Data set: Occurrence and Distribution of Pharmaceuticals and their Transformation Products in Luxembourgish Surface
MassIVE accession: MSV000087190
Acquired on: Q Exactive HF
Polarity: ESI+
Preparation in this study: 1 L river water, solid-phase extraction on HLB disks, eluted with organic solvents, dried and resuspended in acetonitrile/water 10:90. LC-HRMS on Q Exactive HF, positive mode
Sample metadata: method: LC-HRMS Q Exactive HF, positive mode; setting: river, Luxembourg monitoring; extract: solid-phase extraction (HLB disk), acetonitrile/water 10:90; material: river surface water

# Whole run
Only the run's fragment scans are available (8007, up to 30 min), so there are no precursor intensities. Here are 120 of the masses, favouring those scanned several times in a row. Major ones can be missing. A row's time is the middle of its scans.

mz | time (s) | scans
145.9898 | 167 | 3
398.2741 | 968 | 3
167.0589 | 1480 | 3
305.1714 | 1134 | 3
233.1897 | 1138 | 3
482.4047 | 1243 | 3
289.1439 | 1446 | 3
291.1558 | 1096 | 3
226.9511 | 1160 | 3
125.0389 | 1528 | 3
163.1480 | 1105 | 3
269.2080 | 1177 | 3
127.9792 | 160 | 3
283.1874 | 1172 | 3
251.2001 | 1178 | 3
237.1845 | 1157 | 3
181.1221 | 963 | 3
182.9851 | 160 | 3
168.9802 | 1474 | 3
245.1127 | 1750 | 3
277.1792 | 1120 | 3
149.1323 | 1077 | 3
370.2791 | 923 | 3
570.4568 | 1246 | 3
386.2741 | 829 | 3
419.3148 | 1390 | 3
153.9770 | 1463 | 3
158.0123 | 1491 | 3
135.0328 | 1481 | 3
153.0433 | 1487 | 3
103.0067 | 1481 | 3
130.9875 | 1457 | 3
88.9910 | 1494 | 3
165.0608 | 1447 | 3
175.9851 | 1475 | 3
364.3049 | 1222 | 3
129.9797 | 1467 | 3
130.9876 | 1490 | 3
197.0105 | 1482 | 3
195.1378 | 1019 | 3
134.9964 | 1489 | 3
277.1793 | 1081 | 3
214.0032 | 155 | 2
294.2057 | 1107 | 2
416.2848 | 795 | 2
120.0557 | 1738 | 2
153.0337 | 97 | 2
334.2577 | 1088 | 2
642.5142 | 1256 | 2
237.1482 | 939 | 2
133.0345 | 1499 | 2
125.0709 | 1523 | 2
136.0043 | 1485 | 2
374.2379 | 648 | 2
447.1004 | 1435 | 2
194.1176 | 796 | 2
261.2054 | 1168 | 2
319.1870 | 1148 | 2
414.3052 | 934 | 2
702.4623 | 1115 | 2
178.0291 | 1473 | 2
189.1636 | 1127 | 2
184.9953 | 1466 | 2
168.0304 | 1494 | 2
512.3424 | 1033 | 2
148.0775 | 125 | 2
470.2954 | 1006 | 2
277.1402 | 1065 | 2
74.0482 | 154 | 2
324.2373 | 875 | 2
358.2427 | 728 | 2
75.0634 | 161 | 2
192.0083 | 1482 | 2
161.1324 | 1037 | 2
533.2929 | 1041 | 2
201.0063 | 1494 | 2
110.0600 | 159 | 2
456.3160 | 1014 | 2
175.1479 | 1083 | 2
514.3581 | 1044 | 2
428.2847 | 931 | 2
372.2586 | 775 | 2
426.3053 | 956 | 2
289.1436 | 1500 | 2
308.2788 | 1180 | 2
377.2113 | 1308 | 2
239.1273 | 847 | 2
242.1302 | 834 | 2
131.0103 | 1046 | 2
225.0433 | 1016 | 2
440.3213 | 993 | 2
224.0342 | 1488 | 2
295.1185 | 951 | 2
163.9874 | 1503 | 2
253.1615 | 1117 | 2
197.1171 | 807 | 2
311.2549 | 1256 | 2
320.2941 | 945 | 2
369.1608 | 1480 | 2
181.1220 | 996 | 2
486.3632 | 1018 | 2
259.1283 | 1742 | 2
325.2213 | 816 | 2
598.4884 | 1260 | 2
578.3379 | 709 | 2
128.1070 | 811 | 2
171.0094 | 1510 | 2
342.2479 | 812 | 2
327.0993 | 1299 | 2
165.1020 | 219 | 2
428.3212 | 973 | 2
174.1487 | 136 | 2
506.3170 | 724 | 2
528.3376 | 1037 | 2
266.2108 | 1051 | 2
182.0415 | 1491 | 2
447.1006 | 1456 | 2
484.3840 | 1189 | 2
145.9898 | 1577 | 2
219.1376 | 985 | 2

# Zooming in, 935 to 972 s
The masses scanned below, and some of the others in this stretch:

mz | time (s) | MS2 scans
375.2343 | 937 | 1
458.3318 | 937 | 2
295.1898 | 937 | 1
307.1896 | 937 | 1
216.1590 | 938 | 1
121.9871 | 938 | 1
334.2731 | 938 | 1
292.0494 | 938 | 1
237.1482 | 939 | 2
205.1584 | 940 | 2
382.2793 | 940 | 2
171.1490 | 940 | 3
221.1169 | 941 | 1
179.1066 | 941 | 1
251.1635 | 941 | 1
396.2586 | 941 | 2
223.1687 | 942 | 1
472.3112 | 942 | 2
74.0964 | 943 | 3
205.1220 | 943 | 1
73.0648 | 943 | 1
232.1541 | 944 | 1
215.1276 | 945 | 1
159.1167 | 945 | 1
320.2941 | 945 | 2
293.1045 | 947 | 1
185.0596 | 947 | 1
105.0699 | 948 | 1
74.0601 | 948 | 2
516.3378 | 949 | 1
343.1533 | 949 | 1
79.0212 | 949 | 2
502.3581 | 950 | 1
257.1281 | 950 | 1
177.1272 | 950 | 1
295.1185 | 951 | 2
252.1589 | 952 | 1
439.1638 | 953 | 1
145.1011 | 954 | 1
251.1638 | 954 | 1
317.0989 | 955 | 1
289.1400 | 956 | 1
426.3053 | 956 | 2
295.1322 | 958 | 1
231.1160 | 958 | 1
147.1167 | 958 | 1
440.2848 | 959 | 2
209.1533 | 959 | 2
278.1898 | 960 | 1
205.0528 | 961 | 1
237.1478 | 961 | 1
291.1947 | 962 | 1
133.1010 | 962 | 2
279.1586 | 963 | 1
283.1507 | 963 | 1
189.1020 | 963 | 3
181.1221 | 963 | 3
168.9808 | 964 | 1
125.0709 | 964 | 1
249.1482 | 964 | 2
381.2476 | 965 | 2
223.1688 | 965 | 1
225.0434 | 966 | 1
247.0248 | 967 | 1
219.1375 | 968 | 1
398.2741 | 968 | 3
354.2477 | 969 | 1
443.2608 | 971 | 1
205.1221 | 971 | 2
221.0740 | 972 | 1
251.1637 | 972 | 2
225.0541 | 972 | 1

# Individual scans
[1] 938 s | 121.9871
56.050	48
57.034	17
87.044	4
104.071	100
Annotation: No formula scored well. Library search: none.

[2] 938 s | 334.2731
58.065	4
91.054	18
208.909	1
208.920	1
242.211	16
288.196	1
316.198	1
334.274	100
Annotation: Ion C21H36NO2+, likely [M]+ of C21H36NO2; structure open. Class: Benzene and substituted derivatives.
Candidates for C21H36NO2 [M]+, with the chance of each:
- 20% C[N+](C)(CCCCCCCCCCCC(=O)O)Cc1ccccc1 (in silico)
- 80% other
Peak formulas, by exact mass:
- 58.065: C3H8N+
- 91.054: C7H7+
- 242.211: C14H28NO2+ (C7H8 lost)
- 334.274: C21H36NO2+ (precursor)

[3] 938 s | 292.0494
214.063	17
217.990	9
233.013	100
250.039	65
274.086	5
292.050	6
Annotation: Ion C12H16Cl2NO3+, likely [M+H]+ of C12H15Cl2NO3; structure open.
Peak formulas, by exact mass:
- 214.063: C10H13ClNO2+ (C2H3ClO lost)
- 233.013: C10H11Cl2O2+ (C2H5NO lost)
- 250.039: C10H14Cl2NO2+ (C2H2O lost)
- 292.050: C12H16Cl2NO3+ (precursor)

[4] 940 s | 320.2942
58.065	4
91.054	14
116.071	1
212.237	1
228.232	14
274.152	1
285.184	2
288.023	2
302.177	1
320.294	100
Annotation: Ion C21H38NO+, likely [M]+ of C21H38NO; structure open. Class: Benzene and substituted derivatives.
Candidates for C21H38NO [M]+, with the chance of each:
- 48% benzyl-(12-hydroxydodecyl)-dimethylazanium, C[N+](C)(CCCCCCCCCCCCO)Cc1ccccc1
- 12% benzyl-(2-hydroxydodecyl)-dimethylazanium, CCCCCCCCCCC(O)C[N+](C)(C)Cc1ccccc1
- 10% benzyl-(11-hydroxydodecyl)-dimethylazanium, CC(O)CCCCCCCCCC[N+](C)(C)Cc1ccccc1
- 30% other
Peak formulas, by exact mass:
- 58.065: C3H8N+
- 91.054: C7H7+
- 212.237: C14H30N+
- 228.232: C14H30NO+ (C7H8 lost)
- 320.294: C21H38NO+ (precursor)

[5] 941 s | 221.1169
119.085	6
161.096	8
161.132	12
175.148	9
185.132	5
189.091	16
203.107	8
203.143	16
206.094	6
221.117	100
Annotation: Composition C13H17O3+; not identified further.
Peak formulas, by exact mass:
- 119.085: C9H11+
- 161.096: C11H13O+ (C2H4O2 lost)
- 189.091: C12H13O2+ (CH4O lost)
- 203.107: C13H15O2+ (H2O lost)
- 206.094: C12H14O3+•
- 221.117: C13H17O3+ (precursor)

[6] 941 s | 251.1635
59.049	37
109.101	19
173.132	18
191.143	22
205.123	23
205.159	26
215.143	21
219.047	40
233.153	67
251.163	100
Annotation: Ion C15H23O3+, likely [M+H]+ of C15H22O3; structure open.
Peak formulas, by exact mass:
- 59.049: C3H7O+
- 109.101: C8H13+
- 173.132: C13H17+ (C2H6O3 lost)
- 191.143: C13H19O+ (C2H4O2 lost)
- 205.123: C13H17O2+ (C2H6O lost)
- 205.159: C14H21O+ (CH2O2 lost)
- 215.143: C15H19O+ (2 H2O lost)
- 233.153: C15H21O2+ (H2O lost)
- 251.163: C15H23O3+ (precursor)

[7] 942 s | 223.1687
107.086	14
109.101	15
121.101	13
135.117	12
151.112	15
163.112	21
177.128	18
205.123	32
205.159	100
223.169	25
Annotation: Ion C14H23O2+, likely [M+H]+ of C14H22O2; structure open.
Peak formulas, by exact mass:
- 107.086: C8H11+
- 109.101: C8H13+
- 121.101: C9H13+
- 135.117: C10H15+ (C4H8O2 lost)
- 151.112: C10H15O+ (C4H8O lost)
- 163.112: C11H15O+ (C3H8O lost)
- 177.128: C12H17O+ (C2H6O lost)
- 205.159: C14H21O+ (H2O lost)
- 223.169: C14H23O2+ (precursor)

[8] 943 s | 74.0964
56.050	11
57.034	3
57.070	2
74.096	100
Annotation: Tentative composition C4H12N+. May be an in-source fragment.

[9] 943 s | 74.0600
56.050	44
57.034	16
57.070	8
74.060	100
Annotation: Tentative composition C3H8NO+.
Candidates for C3H7NO [M+H]+, with the chance of each:
- 15% 2-aminoprop-2-en-1-ol, C=C(N)CO
- 11% N-Methylacetamide, CNC(C)=O
- 9% Propanamide, CCC(N)=O
- 8% 3-aminoprop-2-en-1-ol, NC=CCO
- 7% Aminoacetone, CC(=O)CN
- 50% other
Peak formulas, by exact mass:
- 56.050: C3H6N+ (H2O lost)
- 57.034: C3H5O+ (NH3 lost)
- 74.060: C3H8NO+ (precursor)

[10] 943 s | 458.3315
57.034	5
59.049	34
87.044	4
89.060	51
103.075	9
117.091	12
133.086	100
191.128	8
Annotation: Ion C21H48NO9+, likely [M+NH4]+ of C21H44O9; structure open. Class: Organooxygen compounds.
Candidates for C21H44O9 [M+NH4]+, with the chance of each:
- 9% CC(CO)OCC(C)OCC(C)OCC(C)OCC(C)OCCOCCOCCO (in silico)
- 4% CC(O)COC(C)COC(C)COC(C)COC(C)COCCOCCOCCO (in silico)
- 87% other
Peak formulas, by exact mass:
- 57.034: C3H5O+
- 59.049: C3H7O+
- 87.044: C4H7O2+
- 89.060: C4H9O2+
- 103.075: C5H11O2+
- 117.091: C6H13O2+
- 133.086: C6H13O3+
- 191.128: C9H19O4+

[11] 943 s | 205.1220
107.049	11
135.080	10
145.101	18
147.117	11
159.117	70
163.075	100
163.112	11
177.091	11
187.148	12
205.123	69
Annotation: Composition C13H17O2+; not identified further.
Peak formulas, by exact mass:
- 107.049: C7H7O+ (C6H10O lost)
- 135.080: C9H11O+ (C4H6O lost)
- 145.101: C11H13+ (C2H4O2 lost)
- 147.117: C11H15+ (C2H2O2 lost)
- 159.117: C12H15+ (CH2O2 lost)
- 163.075: C10H11O2+ (C3H6 lost)
- 163.112: C11H15O+ (C2H2O lost)
- 177.091: C11H13O2+ (C2H4 lost)
- 205.123: C13H17O2+ (precursor)

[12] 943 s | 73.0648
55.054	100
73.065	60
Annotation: Ion C4H9O+, likely [M+H]+ of C4H8O; structure open. Class: Organooxygen compounds.
Candidates for C4H8O [M+H]+, with the chance of each:
- 47% Butanone, CCC(C)=O
- 11% 2-methylpropanal, CC(C)C=O
- 42% other
Peak formulas, by exact mass:
- 55.054: C4H7+ (H2O lost)
- 73.065: C4H9O+ (precursor)

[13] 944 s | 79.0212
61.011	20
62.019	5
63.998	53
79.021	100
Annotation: Best structure, with high confidence: Dimethyl sulfoxide, C[S+](C)[O-] (C2H6OS, [M+H]+).
Candidates for C2H6OS [M+H]+, with the chance of each:
- 90% Dimethyl sulfoxide, C[S+](C)[O-]
- 10% other
Peak formulas, by exact mass:
- 61.011: C2H5S+ (H2O lost)
- 79.021: C2H7OS+ (precursor)

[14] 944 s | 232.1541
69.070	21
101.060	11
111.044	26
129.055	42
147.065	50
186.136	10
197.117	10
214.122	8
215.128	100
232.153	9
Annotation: Composition C11H22NO4+; not identified further.
Peak formulas, by exact mass:
- 69.070: C5H9+
- 101.060: C5H9O2+
- 111.044: C6H7O2+
- 129.055: C6H9O3+
- 147.065: C6H11O4+ (C5H11N lost)
- 197.117: C11H17O3+ (H2O + NH3 lost)
- 215.128: C11H19O4+ (NH3 lost)
- 232.153: C11H22NO4+ (precursor)

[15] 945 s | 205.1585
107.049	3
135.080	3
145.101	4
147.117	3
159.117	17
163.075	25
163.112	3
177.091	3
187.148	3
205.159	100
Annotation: Composition C14H21O+; not identified further.
Peak formulas, by exact mass:
- 107.049: C7H7O+ (C7H14 lost)
- 135.080: C9H11O+ (C5H10 lost)
- 145.101: C11H13+ (C3H8O lost)
- 147.117: C11H15+ (C3H6O lost)
- 159.117: C12H15+ (C2H6O lost)
- 163.112: C11H15O+ (C3H6 lost)
- 187.148: C14H19+ (H2O lost)
- 205.159: C14H21O+ (precursor)

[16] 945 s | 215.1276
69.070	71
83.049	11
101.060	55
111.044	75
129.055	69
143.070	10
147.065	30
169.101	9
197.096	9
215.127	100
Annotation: Composition C11H19O4+; not identified further.
Peak formulas, by exact mass:
- 69.070: C5H9+
- 83.049: C5H7O+
- 101.060: C5H9O2+
- 111.044: C6H7O2+
- 129.055: C6H9O3+ (C5H10O lost)
- 143.070: C7H11O3+ (C4H8O lost)
- 147.065: C6H11O4+ (C5H8 lost)
- 215.127: C11H19O4+ (precursor)

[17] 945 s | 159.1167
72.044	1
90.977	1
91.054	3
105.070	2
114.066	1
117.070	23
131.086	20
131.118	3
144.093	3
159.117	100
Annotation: Composition C12H15+; not identified further.
Peak formulas, by exact mass:
- 91.054: C7H7+ (C5H8 lost)
- 105.070: C8H9+ (C4H6 lost)
- 117.070: C9H9+ (C3H6 lost)
- 131.086: C10H11+ (C2H4 lost)
- 144.093: C11H12+•
- 159.117: C12H15+ (precursor)

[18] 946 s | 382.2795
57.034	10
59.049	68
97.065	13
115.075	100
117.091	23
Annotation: Ion C18H40NO7+, likely [M+NH4]+ of C18H36O7; structure open. Class: Organooxygen compounds.
Peak formulas, by exact mass:
- 57.034: C3H5O+
- 59.049: C3H7O+
- 97.065: C6H9O+
- 115.075: C6H11O2+
- 117.091: C6H13O2+

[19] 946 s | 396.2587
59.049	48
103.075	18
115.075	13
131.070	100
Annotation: Ion C18H38NO8+, likely [M+NH4]+ of C18H34O8; structure open.
Peak formulas, by exact mass:
- 59.049: C3H7O+
- 103.075: C5H11O2+
- 115.075: C6H11O2+
- 131.070: C6H11O3+

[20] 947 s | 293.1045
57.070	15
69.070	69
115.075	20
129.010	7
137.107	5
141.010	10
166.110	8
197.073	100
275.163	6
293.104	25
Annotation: [M+H]+ of Climbazole (C15H17ClN2O2); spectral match. CC(C)(C)C(=O)C(Oc1ccc(Cl)cc1)n1ccnc1 A positional isomer or stereoisomer could give the same spectrum. Class: Phenol ethers.
Peak formulas, by exact mass:
- 57.070: C4H9+ (piece *C(C)(C)C)
- 69.070: C5H9+
- 115.075: C6H11O2+
- 129.010: C6H6ClO+ (piece *Oc1ccc(Cl)cc1)
- 137.107: C8H13N2+
- 141.010: C7H6ClO+
- 197.073: C11H14ClO+ (C4H4N2O lost)
- 293.104: C15H18ClN2O2+ (precursor)

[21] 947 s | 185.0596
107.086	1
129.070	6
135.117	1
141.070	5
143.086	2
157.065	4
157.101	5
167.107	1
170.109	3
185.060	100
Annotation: Composition C12H9O2+; not identified further.

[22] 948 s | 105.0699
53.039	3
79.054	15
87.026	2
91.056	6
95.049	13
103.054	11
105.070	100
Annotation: Composition C8H9+; not identified further.

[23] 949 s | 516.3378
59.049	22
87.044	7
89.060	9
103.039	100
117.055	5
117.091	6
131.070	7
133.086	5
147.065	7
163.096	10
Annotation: Ion C23H50NO11+, likely [M+NH4]+ of C23H46O11; structure open. Class: Carboxylic acids and derivatives.
Candidates for C23H46O11 [M+NH4]+, with the chance of each:
- 48% COCCOCCOCCOCCOCCOCCOCCOCCOCC(=O)OC(C)(C)C
- 3% CCC(C)COCCOCCOCCOCCOCCOCCOCCOCCOCC(=O)O
- 3% CCCCCOCCOCCOCCOCCOCCOCCOCCOCCOCC(=O)O
- 46% other
Peak formulas, by exact mass:
- 59.049: C3H7O+
- 87.044: C4H7O2+
- 89.060: C4H9O2+
- 103.039: C4H7O3+
- 117.055: C5H9O3+
- 117.091: C6H13O2+
- 131.070: C6H11O3+
- 133.086: C6H13O3+
- 147.065: C6H11O4+
- 163.096: C7H15O4+

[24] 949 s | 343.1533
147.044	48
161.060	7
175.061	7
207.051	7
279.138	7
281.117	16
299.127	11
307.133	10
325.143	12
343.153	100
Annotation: Composition C20H23O5+; not identified further.
Peak formulas, by exact mass:
- 147.044: C9H7O2+
- 161.060: C10H9O2+
- 175.061: C7H11O5+
- 279.138: C19H19O2+ (CH2O2 + H2O lost)
- 281.117: C18H17O3+ (C2H6O2 lost)
- 299.127: C18H19O4+ (C2H4O lost)
- 307.133: C20H19O3+ (2 H2O lost)
- 325.143: C20H21O4+ (H2O lost)
- 343.153: C20H23O5+ (precursor)

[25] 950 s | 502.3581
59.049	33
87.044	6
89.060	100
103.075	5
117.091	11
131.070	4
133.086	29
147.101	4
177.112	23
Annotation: Ion C23H52NO10+, likely [M+NH4]+ of C23H48O10; structure open. Class: Organooxygen compounds.
Peak formulas, by exact mass:
- 59.049: C3H7O+
- 87.044: C4H7O2+
- 89.060: C4H9O2+
- 103.075: C5H11O2+
- 117.091: C6H13O2+
- 131.070: C6H11O3+
- 133.086: C6H13O3+
- 147.101: C7H15O3+
- 177.112: C8H17O4+

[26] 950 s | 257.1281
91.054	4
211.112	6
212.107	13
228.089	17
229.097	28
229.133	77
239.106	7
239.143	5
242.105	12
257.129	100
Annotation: Composition C15H17N2O2+; not identified further.
Peak formulas, by exact mass:
- 91.054: C7H7+
- 212.107: C14H14NO+ (CH3NO lost)
- 228.089: C13H12N2O2+•
- 229.097: C13H13N2O2+ (C2H4 lost)
- 229.133: C14H17N2O+ (CO lost)
- 242.105: C14H14N2O2+•
- 257.129: C15H17N2O2+ (precursor)

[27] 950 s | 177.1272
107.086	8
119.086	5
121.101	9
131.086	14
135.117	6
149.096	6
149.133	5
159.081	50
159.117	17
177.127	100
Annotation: Composition C12H17O+; not identified further.
Peak formulas, by exact mass:
- 107.086: C8H11+ (C4H6O lost)
- 119.086: C9H11+ (C3H6O lost)
- 121.101: C9H13+ (C3H4O lost)
- 131.086: C10H11+ (C2H6O lost)
- 135.117: C10H15+ (C2H2O lost)
- 149.096: C10H13O+ (C2H4 lost)
- 149.133: C11H17+ (CO lost)
- 159.117: C12H15+ (H2O lost)
- 177.127: C12H17O+ (precursor)

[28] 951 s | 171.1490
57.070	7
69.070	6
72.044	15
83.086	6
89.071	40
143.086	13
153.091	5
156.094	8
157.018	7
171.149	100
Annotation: Tentatively 3-Cyclohexyl-1,1-dimethylurea, CN(C)C(=O)NC1CCCCC1 or a related isomer (C9H18N2O, [M+H]+).
Candidates for C9H18N2O [M+H]+, with the chance of each:
- 32% 3-Cyclohexyl-1,1-dimethylurea, CN(C)C(=O)NC1CCCCC1
- 68% other
Peak formulas, by exact mass:
- 57.070: C4H9+
- 69.070: C5H9+
- 72.044: C3H6NO+ (C6H13N lost)
- 83.086: C6H11+ (C3H8N2O lost)
- 89.071: C3H9N2O+ (C6H10 lost)
- 171.149: C9H19N2O+ (precursor)

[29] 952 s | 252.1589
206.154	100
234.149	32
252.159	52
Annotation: Ion C14H22NO3+, likely [M+H]+ of C14H21NO3; structure open.
Candidates for C14H21NO3 [M+H]+, with the chance of each:
- 10% CC(C)CC(NCCc1ccc(O)cc1)C(=O)O
- 6% 8-(5-hydroxy-6-methyl-2-pyridinyl)octanoic acid, Cc1nc(CCCCCCCC(=O)O)ccc1O
- 5% 2-[(2-hydroxy-2-phenylethyl)amino]-4-methylpentanoic acid, CC(C)CC(NCC(O)c1ccccc1)C(=O)O
- 79% other
Peak formulas, by exact mass:
- 206.154: C13H20NO+ (CH2O2 lost)
- 234.149: C14H20NO2+ (H2O lost)
- 252.159: C14H22NO3+ (precursor)

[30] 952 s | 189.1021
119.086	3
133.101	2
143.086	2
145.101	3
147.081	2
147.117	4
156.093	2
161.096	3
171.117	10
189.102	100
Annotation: Tentative composition C11H13N2O+.

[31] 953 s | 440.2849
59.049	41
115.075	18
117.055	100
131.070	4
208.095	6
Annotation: Ion C20H42NO9+, likely [M+NH4]+ of C20H38O9; structure open.
Peak formulas, by exact mass:
- 59.049: C3H7O+
- 115.075: C6H11O2+
- 117.055: C5H9O3+
- 131.070: C6H11O3+

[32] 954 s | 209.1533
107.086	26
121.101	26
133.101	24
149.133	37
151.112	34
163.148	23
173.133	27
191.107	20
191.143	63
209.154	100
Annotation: Composition C13H21O2+; not identified further.
Peak formulas, by exact mass:
- 107.086: C8H11+
- 121.101: C9H13+ (C4H8O2 lost)
- 133.101: C10H13+ (C3H8O2 lost)
- 149.133: C11H17+ (C2H4O2 lost)
- 151.112: C10H15O+ (C3H6O lost)
- 163.148: C12H19+ (CH2O2 lost)
- 173.133: C13H17+ (2 H2O lost)
- 191.143: C13H19O+ (H2O lost)
- 209.154: C13H21O2+ (precursor)

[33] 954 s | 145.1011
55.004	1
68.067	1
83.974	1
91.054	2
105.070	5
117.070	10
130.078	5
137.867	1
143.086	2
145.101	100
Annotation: Composition C11H13+; not identified further.
Peak formulas, by exact mass:
- 91.054: C7H7+ (C4H6 lost)
- 105.070: C8H9+ (C3H4 lost)
- 117.070: C9H9+ (C2H4 lost)
- 130.078: C10H10+•
- 145.101: C11H13+ (precursor)

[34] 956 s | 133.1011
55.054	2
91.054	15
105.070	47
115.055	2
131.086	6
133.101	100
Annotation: Composition C10H13+; not identified further.
Peak formulas, by exact mass:
- 55.054: C4H7+ (C6H6 lost)
- 91.054: C7H7+ (C3H6 lost)
- 105.070: C8H9+ (C2H4 lost)
- 133.101: C10H13+ (precursor)

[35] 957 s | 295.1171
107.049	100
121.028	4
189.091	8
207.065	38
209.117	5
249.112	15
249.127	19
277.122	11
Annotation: Ion C15H19O6+, likely [M+H]+ of C15H18O6; structure open.
Peak formulas, by exact mass:
- 107.049: C7H7O+
- 121.028: C7H5O2+
- 189.091: C12H13O2+
- 207.065: C11H11O4+ (C4H8O2 lost)
- 209.117: C12H17O3+ (C3H2O3 lost)
- 249.112: C14H17O4+ (CH2O2 lost)

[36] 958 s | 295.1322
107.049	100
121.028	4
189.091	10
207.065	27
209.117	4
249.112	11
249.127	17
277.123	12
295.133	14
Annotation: Ion C19H19O3+, likely [M+H]+ of C19H18O3; structure open.
Candidates for C19H18O3 [M+H]+, with the chance of each:
- 31% 1,7-bis(4-hydroxyphenyl)hepta-4E-6E-dien-3-one, O=C(C=CC=Cc1ccc(O)cc1)CCc1ccc(O)cc1
- 4% Phenylnannolone C, CCC(C=Cc1cccc(=O)o1)=CC=Cc1ccc(O)cc1
- 65% other
Peak formulas, by exact mass:
- 107.049: C7H7O+
- 121.028: C7H5O2+
- 189.091: C12H13O2+
- 249.127: C18H17O+ (CH2O2 lost)
- 277.123: C19H17O2+ (H2O lost)
- 295.133: C19H19O3+ (precursor)

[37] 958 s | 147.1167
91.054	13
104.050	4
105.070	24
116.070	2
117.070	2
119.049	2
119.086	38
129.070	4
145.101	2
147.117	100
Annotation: Composition C11H15+; not identified further.
Peak formulas, by exact mass:
- 91.054: C7H7+ (C4H8 lost)
- 105.070: C8H9+ (C3H6 lost)
- 117.070: C9H9+ (C2H6 lost)
- 119.086: C9H11+ (C2H4 lost)
- 147.117: C11H15+ (precursor)

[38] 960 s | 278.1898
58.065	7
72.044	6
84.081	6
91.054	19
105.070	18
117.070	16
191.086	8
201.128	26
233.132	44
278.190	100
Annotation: Composition C20H24N+; not identified further. Class: Dibenzocycloheptenes.
Peak formulas, by exact mass:
- 58.065: C3H8N+
- 84.081: C5H10N+
- 91.054: C7H7+
- 105.070: C8H9+
- 117.070: C9H9+
- 191.086: C15H11+ (C5H13N lost)
- 233.132: C18H17+ (C2H7N lost)
- 278.190: C20H24N+ (precursor)

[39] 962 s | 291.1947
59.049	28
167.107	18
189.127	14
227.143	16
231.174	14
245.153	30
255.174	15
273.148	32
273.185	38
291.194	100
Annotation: Composition C18H27O3+; not identified further.
Peak formulas, by exact mass:
- 59.049: C3H7O+
- 167.107: C10H15O2+
- 189.127: C13H17O+
- 227.143: C16H19O+
- 231.174: C16H23O+ (C2H4O2 lost)
- 245.153: C16H21O2+ (C2H6O lost)
- 255.174: C18H23O+ (2 H2O lost)
- 273.185: C18H25O2+ (H2O lost)
- 291.194: C18H27O3+ (precursor)

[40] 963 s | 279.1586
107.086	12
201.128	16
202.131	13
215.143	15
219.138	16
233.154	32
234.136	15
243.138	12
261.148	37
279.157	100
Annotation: Composition C16H23O4+; not identified further.
Peak formulas, by exact mass:
- 107.086: C8H11+
- 201.128: C14H17O+ (C2H6O3 lost)
- 215.143: C15H19O+ (CH2O2 + H2O lost)
- 219.138: C14H19O2+ (C2H4O2 lost)
- 233.154: C15H21O2+ (CH2O2 lost)
- 243.138: C16H19O2+ (2 H2O lost)
- 261.148: C16H21O3+ (H2O lost)
- 279.157: C16H23O4+ (precursor)

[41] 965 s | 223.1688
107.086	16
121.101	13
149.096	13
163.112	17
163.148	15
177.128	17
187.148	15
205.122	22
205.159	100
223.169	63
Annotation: Ion C14H23O2+, likely [M+H]+ of C14H22O2; structure open.
Peak formulas, by exact mass:
- 107.086: C8H11+
- 121.101: C9H13+
- 149.096: C10H13O+ (C4H10O lost)
- 163.112: C11H15O+ (C3H8O lost)
- 163.148: C12H19+ (C2H4O2 lost)
- 177.128: C12H17O+ (C2H6O lost)
- 187.148: C14H19+ (2 H2O lost)
- 205.159: C14H21O+ (H2O lost)
- 223.169: C14H23O2+ (precursor)

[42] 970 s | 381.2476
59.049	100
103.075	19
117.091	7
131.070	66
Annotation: Ion C18H37O8+, likely [M+H]+ of C18H36O8; structure open. Class: Organooxygen compounds.
Candidates for C18H36O8 [M+H]+, with the chance of each:
- 18% CC(O)COC(C)COC(C)COC(C)COC(C)COC(C)C(=O)O (in silico)
- 5% CC(O)COC(C)COC(C)COC(C)C(=O)OC(C)COC(C)CO
- 3% CC(O)COC(C)COC(C)COC(C)COC(C)COCCC(=O)O
- 74% other
Peak formulas, by exact mass:
- 59.049: C3H7O+
- 103.075: C5H11O2+
- 117.091: C6H13O2+
- 131.070: C6H11O3+

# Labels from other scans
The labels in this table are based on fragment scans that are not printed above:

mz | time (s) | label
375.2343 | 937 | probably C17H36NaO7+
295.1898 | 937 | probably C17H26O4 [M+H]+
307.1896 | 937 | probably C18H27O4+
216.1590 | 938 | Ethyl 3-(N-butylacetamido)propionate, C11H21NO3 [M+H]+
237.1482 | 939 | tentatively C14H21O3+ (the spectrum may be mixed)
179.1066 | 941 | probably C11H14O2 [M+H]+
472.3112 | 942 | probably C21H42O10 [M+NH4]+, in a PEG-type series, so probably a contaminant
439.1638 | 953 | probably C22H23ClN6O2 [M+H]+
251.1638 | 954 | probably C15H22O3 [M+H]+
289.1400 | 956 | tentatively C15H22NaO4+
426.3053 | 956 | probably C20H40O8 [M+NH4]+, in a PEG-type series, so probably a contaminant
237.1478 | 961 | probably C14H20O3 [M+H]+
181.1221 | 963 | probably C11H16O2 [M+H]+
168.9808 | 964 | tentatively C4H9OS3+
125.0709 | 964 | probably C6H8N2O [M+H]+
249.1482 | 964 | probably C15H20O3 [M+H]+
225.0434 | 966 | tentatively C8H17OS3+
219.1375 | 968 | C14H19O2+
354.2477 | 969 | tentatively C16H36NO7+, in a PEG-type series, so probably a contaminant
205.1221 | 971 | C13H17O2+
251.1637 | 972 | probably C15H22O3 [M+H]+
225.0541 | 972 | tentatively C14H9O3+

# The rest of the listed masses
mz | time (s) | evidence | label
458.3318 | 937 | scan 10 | probably C21H44O9 [M+NH4]+, in a PEG-type series, so probably a contaminant
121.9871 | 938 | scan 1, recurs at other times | no label (perhaps background, or a peak's tail)
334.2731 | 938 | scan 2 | probably C21H36NO2 [M]+
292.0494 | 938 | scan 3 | probably C12H15Cl2NO3 [M+H]+
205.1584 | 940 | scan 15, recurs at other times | C14H21O+ (perhaps background, or a peak's tail)
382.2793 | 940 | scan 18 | probably C18H36O7 [M+NH4]+, in a PEG-type series, so probably a contaminant
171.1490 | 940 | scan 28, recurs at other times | tentatively 3-Cyclohexyl-1,1-dimethylurea or an isomer, C9H18N2O [M+H]+ (perhaps background, or a peak's tail)
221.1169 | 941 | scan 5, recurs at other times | C13H17O3+ (perhaps background, or a peak's tail)
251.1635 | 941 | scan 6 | probably C15H22O3 [M+H]+
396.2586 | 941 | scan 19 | probably C18H34O8 [M+NH4]+
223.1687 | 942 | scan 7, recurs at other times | probably C14H22O2 [M+H]+ (perhaps background, or a peak's tail)
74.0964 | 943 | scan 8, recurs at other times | tentatively C4H12N+ (perhaps background, or a peak's tail)
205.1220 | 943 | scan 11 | C13H17O2+
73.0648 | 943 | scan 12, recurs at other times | probably C4H8O [M+H]+ (perhaps background, or a peak's tail)
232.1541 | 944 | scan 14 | C11H22NO4+
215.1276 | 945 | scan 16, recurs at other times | C11H19O4+ (perhaps background, or a peak's tail)
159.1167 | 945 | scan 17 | C12H15+
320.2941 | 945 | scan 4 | probably C21H38NO [M]+
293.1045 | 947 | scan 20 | putatively Climbazole, C15H17ClN2O2 [M+H]+
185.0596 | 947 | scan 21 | probably C12H9O2+
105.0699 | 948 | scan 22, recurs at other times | probably C8H9+ (perhaps background, or a peak's tail)
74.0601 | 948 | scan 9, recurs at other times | tentatively C3H8NO+ (perhaps background, or a peak's tail)
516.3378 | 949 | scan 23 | probably C23H46O11 [M+NH4]+, in a PEG-type series, so probably a contaminant
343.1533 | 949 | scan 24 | C20H23O5+
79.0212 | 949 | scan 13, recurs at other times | Dimethyl sulfoxide, C2H6OS [M+H]+, usually a lab contaminant (perhaps background, or a peak's tail)
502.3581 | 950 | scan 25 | probably C23H48O10 [M+NH4]+, in a PEG-type series, so probably a contaminant
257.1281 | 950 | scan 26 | C15H17N2O2+
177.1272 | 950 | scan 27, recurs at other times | C12H17O+ (perhaps background, or a peak's tail)
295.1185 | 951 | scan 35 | probably C15H18O6 [M+H]+
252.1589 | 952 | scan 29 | probably C14H21NO3 [M+H]+
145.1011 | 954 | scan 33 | C11H13+
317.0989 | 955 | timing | probably [M+Na]+ of the molecule that gives 295.1185 (C15H18O6)
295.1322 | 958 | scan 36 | probably C19H18O3 [M+H]+
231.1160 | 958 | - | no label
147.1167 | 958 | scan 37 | C11H15+
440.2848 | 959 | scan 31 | probably C20H38O9 [M+NH4]+
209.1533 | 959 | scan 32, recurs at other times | C13H21O2+ (perhaps background, or a peak's tail)
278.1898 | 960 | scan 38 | C20H24N+
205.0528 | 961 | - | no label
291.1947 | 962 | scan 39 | C18H27O3+
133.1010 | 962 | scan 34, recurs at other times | C10H13+ (perhaps background, or a peak's tail)
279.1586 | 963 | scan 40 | C16H23O4+
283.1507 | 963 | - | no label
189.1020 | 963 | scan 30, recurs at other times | tentatively C11H13N2O+ (perhaps background, or a peak's tail)
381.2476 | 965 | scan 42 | probably C18H36O8 [M+H]+
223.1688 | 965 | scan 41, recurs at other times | probably C14H22O2 [M+H]+ (perhaps background, or a peak's tail)
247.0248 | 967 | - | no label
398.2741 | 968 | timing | probably [M+NH4]+ of the molecule that gives 381.2476 (C18H36O8)
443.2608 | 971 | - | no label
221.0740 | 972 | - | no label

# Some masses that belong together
- At 951 s, 2 masses probably come from one molecule, C15H18O6: 295.1185 [M+H]+ and 317.0989 [M+Na]+.
- At 965 s, 2 masses probably come from one molecule, C18H36O8: 381.2476 [M+H]+ and 398.2741 [M+NH4]+.